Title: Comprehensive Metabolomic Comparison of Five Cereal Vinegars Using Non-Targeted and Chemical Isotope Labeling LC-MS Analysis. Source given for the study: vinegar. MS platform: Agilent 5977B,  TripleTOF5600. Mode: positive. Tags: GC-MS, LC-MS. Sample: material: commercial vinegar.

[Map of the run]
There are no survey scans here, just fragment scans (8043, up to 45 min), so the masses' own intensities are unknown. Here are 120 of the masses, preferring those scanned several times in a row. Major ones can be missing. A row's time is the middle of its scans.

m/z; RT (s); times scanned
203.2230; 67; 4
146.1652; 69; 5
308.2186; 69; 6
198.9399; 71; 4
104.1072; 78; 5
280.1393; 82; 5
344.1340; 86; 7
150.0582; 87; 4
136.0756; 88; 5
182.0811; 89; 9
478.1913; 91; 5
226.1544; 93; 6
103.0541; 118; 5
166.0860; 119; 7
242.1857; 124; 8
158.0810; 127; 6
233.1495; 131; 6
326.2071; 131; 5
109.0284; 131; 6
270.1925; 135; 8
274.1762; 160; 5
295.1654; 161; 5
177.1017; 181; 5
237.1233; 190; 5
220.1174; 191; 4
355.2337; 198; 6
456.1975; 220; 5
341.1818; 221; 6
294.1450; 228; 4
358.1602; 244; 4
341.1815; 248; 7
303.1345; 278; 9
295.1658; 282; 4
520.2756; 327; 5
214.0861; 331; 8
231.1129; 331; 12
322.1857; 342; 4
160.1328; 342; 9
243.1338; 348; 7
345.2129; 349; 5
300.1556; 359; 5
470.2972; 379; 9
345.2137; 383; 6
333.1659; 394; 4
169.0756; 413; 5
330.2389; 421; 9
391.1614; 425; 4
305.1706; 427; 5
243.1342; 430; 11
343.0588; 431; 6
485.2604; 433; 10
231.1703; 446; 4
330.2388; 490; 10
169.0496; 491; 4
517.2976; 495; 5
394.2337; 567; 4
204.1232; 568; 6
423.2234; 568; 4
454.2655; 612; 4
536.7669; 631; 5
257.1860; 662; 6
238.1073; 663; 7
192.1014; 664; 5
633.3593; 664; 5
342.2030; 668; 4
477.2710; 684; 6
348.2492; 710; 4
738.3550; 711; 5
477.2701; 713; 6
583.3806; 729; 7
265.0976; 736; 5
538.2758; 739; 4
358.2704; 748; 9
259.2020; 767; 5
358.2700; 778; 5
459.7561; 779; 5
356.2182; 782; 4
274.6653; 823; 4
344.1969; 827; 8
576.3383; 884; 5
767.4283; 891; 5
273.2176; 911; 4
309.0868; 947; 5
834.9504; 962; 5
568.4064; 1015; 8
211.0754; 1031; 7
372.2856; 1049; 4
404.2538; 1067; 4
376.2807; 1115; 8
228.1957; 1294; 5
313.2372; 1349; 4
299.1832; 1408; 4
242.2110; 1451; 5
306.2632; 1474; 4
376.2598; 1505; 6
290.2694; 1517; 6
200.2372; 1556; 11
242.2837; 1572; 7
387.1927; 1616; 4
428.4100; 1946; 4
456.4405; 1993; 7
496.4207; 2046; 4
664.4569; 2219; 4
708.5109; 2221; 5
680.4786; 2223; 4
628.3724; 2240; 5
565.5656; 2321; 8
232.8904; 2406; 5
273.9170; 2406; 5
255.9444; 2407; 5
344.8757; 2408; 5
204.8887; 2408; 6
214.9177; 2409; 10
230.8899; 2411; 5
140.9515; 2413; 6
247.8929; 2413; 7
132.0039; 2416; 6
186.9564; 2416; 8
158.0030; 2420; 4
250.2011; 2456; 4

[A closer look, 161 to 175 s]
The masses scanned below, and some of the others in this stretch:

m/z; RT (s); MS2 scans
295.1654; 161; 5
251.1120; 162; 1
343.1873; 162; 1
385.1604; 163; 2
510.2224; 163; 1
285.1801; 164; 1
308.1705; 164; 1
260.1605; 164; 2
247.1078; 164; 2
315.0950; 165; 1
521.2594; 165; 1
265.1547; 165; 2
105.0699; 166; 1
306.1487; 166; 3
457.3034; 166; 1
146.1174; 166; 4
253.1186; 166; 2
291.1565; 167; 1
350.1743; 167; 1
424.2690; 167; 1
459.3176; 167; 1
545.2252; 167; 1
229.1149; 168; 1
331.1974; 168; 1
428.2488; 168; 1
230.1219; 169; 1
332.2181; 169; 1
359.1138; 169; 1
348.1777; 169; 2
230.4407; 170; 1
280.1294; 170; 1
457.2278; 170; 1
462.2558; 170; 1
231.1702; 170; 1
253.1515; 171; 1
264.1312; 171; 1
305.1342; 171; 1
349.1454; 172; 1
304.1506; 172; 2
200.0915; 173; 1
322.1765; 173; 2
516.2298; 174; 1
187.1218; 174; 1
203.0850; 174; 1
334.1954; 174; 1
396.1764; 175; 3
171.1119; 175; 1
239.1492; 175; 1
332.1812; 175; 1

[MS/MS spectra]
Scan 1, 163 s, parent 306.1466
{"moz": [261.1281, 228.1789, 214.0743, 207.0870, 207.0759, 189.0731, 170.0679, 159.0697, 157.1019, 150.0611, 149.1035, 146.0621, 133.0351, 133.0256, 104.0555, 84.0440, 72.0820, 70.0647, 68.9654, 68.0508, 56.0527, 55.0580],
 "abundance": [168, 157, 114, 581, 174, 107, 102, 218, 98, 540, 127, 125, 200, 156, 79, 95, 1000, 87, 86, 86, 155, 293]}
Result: Fragments with one fitting formula: 157.1019 C12H13+, 84.0440 C4H6NO+, 70.0647 C4H8N+.

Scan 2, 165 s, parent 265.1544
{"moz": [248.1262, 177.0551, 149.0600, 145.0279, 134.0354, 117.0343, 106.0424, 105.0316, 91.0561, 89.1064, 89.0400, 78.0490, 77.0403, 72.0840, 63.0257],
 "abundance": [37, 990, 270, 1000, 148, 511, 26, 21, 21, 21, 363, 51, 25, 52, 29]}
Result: [M+H]+ of Feruloylputrescine (C14H20N2O3); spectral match. COc1cc(C=CC(=O)NCCCCN)ccc1O.
Fragment ions: 117.0343 C8H5O+ | 145.0279 C9H5O2+ | 149.0600 C9H9O2+ (piece *C=Cc1ccc(O)c(OC)c1) | 177.0551 C10H9O3+ feruloyl acylium

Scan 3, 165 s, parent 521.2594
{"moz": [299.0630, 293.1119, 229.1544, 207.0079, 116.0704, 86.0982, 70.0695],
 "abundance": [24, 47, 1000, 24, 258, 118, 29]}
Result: Ion C25H37N4O8+, likely [M+H]+ of C25H36N4O8; structure open.
Fragment ions: 116.0704 C5H10NO2+ | 229.1544 C11H21N2O3+

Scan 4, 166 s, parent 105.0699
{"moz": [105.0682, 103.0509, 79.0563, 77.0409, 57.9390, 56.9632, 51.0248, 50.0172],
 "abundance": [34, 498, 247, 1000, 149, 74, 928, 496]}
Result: Ion formula C8H9+; adduct and structure open. This scan alone may not settle the call. Much of the strong signal is not assigned to this ion.

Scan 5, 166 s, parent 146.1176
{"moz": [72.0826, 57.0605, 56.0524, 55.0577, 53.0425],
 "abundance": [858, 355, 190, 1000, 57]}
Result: Tentative composition C7H16NO2+. The call may need more than this one scan. Much of the strong signal is not assigned to this ion.

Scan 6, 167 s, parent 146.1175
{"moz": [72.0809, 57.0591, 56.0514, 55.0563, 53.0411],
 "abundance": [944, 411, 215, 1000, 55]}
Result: Ion formula C7H16NO2+; adduct and structure open. Much of the strong signal is not assigned to this ion.

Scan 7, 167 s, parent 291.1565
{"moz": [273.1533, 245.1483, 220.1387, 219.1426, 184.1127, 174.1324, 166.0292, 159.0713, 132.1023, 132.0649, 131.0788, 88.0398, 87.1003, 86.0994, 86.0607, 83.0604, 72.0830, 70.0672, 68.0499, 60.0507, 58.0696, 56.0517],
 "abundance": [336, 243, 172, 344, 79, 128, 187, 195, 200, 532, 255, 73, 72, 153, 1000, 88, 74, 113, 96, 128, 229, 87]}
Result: Fragments with one fitting formula: 132.1023 C6H14NO2+, 88.0398 C3H6NO2+, 86.0607 C4H8NO+, 83.0604 C4H7N2+, 68.0499 C4H6N+.

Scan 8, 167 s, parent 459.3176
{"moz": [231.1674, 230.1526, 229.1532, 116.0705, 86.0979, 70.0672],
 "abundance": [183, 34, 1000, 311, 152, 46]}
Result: Tentative composition C22H43N4O6+. The call may need more than this one scan.

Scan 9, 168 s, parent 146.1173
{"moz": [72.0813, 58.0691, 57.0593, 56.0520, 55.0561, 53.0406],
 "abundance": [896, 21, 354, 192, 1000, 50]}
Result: Ion formula C7H16NO2+; adduct and structure open. Much of the strong signal is not assigned to this ion.

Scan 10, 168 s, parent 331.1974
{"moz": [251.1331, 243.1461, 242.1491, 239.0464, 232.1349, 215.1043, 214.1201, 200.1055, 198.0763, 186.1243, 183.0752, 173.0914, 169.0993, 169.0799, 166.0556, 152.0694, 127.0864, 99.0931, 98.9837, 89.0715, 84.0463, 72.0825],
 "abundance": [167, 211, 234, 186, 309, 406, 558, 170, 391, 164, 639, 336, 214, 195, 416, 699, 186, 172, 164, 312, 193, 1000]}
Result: Fragments with one fitting formula: 89.0715 C3H9N2O+.

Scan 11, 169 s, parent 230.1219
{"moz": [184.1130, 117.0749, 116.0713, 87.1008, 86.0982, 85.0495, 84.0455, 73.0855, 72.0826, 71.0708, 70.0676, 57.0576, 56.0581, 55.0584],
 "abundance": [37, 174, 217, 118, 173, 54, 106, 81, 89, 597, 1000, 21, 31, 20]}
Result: Tentative composition C10H17N2O4+. What was isolated is the M+1 isotope of that ion.

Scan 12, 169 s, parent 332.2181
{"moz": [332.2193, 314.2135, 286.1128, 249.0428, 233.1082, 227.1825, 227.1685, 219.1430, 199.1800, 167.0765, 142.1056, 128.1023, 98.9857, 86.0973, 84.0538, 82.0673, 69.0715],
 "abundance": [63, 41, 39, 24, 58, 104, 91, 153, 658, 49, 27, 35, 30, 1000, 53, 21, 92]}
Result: Ion C15H30N3O5+, likely [M+H]+ of C15H29N3O5; structure open. Likely class: Polypeptides. This scan alone may not settle the call.
Candidates for C15H29N3O5 [M+H]+, with the chance of each: Ile-Ile-Ser, CCC(C)C(N)C(=O)NC(C(=O)NC(CO)C(=O)O)C(C)CC (8%) | Ile-Leu-Ser, CCC(C)C(N)C(=O)NC(CC(C)C)C(=O)NC(CO)C(=O)O (7%) | Leu-Ile-Ser, CCC(C)C(NC(=O)C(N)CC(C)C)C(=O)NC(CO)C(=O)O (6%) | Leu-Leu-Ser, CC(C)CC(N)C(=O)NC(CC(C)C)C(=O)NC(CO)C(=O)O (5%) | not listed (74%)
Fragment ions: 86.0973 C5H12N+ | 199.1800 C11H23N2O+ | 332.2193 C15H30N3O5+ (precursor)

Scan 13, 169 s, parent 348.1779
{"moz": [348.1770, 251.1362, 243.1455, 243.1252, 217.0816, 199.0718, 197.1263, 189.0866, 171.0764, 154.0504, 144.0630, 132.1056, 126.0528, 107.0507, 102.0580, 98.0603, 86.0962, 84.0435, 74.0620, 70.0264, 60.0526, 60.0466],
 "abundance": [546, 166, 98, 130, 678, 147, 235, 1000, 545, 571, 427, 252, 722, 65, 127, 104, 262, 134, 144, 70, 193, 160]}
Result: Fragments with one fitting formula: 171.0764 C7H11N2O3+, 154.0504 C7H8NO3+, 98.0603 C5H8NO+, 86.0962 C5H12N+.

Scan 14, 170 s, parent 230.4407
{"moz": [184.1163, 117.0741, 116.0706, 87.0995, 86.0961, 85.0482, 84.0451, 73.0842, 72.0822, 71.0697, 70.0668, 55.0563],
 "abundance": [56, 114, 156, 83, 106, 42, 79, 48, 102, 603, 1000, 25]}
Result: Unassigned.

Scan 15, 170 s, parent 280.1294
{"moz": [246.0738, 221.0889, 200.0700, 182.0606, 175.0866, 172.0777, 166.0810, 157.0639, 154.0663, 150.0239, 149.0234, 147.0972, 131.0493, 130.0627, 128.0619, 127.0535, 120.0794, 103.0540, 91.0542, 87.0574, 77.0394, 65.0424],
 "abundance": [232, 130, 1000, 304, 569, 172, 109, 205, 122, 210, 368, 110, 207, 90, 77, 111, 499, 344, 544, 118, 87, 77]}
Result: Level 3: C13H17N3O4 | [M+H]+ | asparaginyl-phenylalanine or isomer | NC(=O)CC(N)C(=O)NC(Cc1ccccc1)C(=O)O. Belongs to Carboxylic acids and derivatives.
Fragment ions: 91.0542 C7H7+ | 103.0540 C8H7+ | 131.0493 C9H7O+ | 149.0234 C8H5O3+ | 157.0639 C9H7N3+• | 175.0866 C10H11N2O+ | 182.0606 C12H8NO+ | 200.0700 C12H10NO2+

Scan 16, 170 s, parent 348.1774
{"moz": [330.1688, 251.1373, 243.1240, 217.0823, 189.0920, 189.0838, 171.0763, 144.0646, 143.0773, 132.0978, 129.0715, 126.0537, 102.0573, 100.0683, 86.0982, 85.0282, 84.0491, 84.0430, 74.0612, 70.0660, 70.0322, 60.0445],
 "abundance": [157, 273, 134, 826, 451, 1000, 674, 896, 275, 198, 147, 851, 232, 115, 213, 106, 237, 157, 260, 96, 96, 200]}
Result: Tentative composition C14H26N3O7+. This scan alone may not settle the call.

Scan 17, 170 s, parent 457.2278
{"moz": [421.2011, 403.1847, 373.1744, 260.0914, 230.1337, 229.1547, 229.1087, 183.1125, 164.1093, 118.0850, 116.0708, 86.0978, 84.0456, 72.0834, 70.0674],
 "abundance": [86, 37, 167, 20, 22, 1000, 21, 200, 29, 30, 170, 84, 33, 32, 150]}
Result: Ion C20H33N4O8+, likely [M+H]+ of C20H32N4O8; structure open.
Fragment ions: 116.0708 C5H10NO2+ | 183.1125 C9H15N2O2+ | 229.1547 C11H21N2O3+

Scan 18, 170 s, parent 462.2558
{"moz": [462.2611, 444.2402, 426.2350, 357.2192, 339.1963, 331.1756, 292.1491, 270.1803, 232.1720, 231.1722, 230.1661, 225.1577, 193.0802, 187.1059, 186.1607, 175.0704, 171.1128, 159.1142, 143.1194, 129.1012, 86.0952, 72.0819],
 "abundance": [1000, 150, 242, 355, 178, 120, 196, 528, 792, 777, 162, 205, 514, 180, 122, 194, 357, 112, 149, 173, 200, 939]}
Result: Ion formula C22H37N3NaO6+; adduct and structure open. This ion alone may not settle the call.
Fragment ions: 72.0819 C4H10N+ | 171.1128 C8H15N2O2+ | 186.1607 C9H20N3O+ | 187.1059 C6H16N2NaO3+ | 225.1577 C10H22N2NaO2+ | 230.1661 C14H20N3+ | 231.1722 C14H24NaO+ | 292.1491 C9H23N3NaO6+ | 339.1963 C20H25N3O2+• | 357.2192 C21H29N2O3+ | 462.2611 C22H37N3NaO6+ (precursor)

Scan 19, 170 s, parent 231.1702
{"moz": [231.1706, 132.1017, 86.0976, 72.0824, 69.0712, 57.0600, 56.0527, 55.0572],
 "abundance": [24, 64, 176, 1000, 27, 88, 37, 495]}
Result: Ion formula C11H23N2O3+; adduct and structure open. This scan alone may not settle the call. Much of the strong signal is not assigned to this ion.

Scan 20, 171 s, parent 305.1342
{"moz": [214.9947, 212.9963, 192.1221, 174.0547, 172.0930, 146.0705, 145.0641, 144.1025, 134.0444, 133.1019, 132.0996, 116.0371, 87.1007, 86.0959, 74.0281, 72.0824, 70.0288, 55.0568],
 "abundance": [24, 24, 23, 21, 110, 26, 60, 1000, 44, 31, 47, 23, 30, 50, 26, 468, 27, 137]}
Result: Ion C12H21N2O7+, likely [M+H]+ of C12H20N2O7; structure open. Likely class: Carboxylic acids and derivatives.
Fragment ions: 86.0959 C5H12N+ | 134.0444 C4H8NO4+ | 144.1025 C7H14NO2+ | 145.0641 C10H9O+

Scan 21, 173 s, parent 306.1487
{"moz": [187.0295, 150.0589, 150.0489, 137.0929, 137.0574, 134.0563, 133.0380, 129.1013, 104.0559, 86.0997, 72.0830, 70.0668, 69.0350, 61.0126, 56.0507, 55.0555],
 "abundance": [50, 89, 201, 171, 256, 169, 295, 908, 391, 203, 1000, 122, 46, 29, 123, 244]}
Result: Tentative composition C12H24N3O4S+. This scan alone may not settle the call.

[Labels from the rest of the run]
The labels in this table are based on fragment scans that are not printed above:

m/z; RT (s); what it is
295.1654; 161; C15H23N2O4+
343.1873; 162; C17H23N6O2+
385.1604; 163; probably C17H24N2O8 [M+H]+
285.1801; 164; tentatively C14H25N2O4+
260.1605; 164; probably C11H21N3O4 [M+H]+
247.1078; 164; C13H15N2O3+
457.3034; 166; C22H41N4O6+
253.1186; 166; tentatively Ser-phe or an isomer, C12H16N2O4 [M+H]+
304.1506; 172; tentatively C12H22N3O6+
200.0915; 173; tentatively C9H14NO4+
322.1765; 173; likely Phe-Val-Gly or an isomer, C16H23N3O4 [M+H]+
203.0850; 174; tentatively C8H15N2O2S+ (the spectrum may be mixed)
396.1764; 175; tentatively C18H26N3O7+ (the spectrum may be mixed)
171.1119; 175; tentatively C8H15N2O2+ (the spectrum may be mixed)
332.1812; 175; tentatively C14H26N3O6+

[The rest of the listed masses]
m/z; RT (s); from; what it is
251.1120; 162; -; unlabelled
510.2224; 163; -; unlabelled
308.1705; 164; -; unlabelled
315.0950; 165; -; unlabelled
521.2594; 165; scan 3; probably C25H36N4O8 [M+H]+
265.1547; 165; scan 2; putatively Feruloylputrescine, C14H20N2O3 [M+H]+
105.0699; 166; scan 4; probably C8H9+ (the spectrum may be mixed)
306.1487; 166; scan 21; tentatively C12H24N3O4S+
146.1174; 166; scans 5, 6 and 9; tentatively C7H16NO2+ (the spectrum may be mixed)
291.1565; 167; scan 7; unlabelled
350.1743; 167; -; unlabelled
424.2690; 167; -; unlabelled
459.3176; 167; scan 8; tentatively C22H43N4O6+
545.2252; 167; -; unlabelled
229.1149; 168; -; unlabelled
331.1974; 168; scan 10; unlabelled
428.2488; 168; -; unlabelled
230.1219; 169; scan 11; perhaps an isotope peak of C10H17N2O4+
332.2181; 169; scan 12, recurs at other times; probably C15H29N3O5 [M+H]+ (perhaps background, or a peak's tail)
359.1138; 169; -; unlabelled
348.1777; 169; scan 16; tentatively C14H26N3O7+
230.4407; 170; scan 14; unlabelled
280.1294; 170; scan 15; tentatively asparaginyl-phenylalanine or an isomer, C13H17N3O4 [M+H]+
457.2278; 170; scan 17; probably C20H32N4O8 [M+H]+
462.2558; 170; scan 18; probably C22H37N3NaO6+
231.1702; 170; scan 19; probably C11H23N2O3+ (the spectrum may be mixed)
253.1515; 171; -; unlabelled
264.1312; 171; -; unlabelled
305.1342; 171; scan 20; probably C12H20N2O7 [M+H]+
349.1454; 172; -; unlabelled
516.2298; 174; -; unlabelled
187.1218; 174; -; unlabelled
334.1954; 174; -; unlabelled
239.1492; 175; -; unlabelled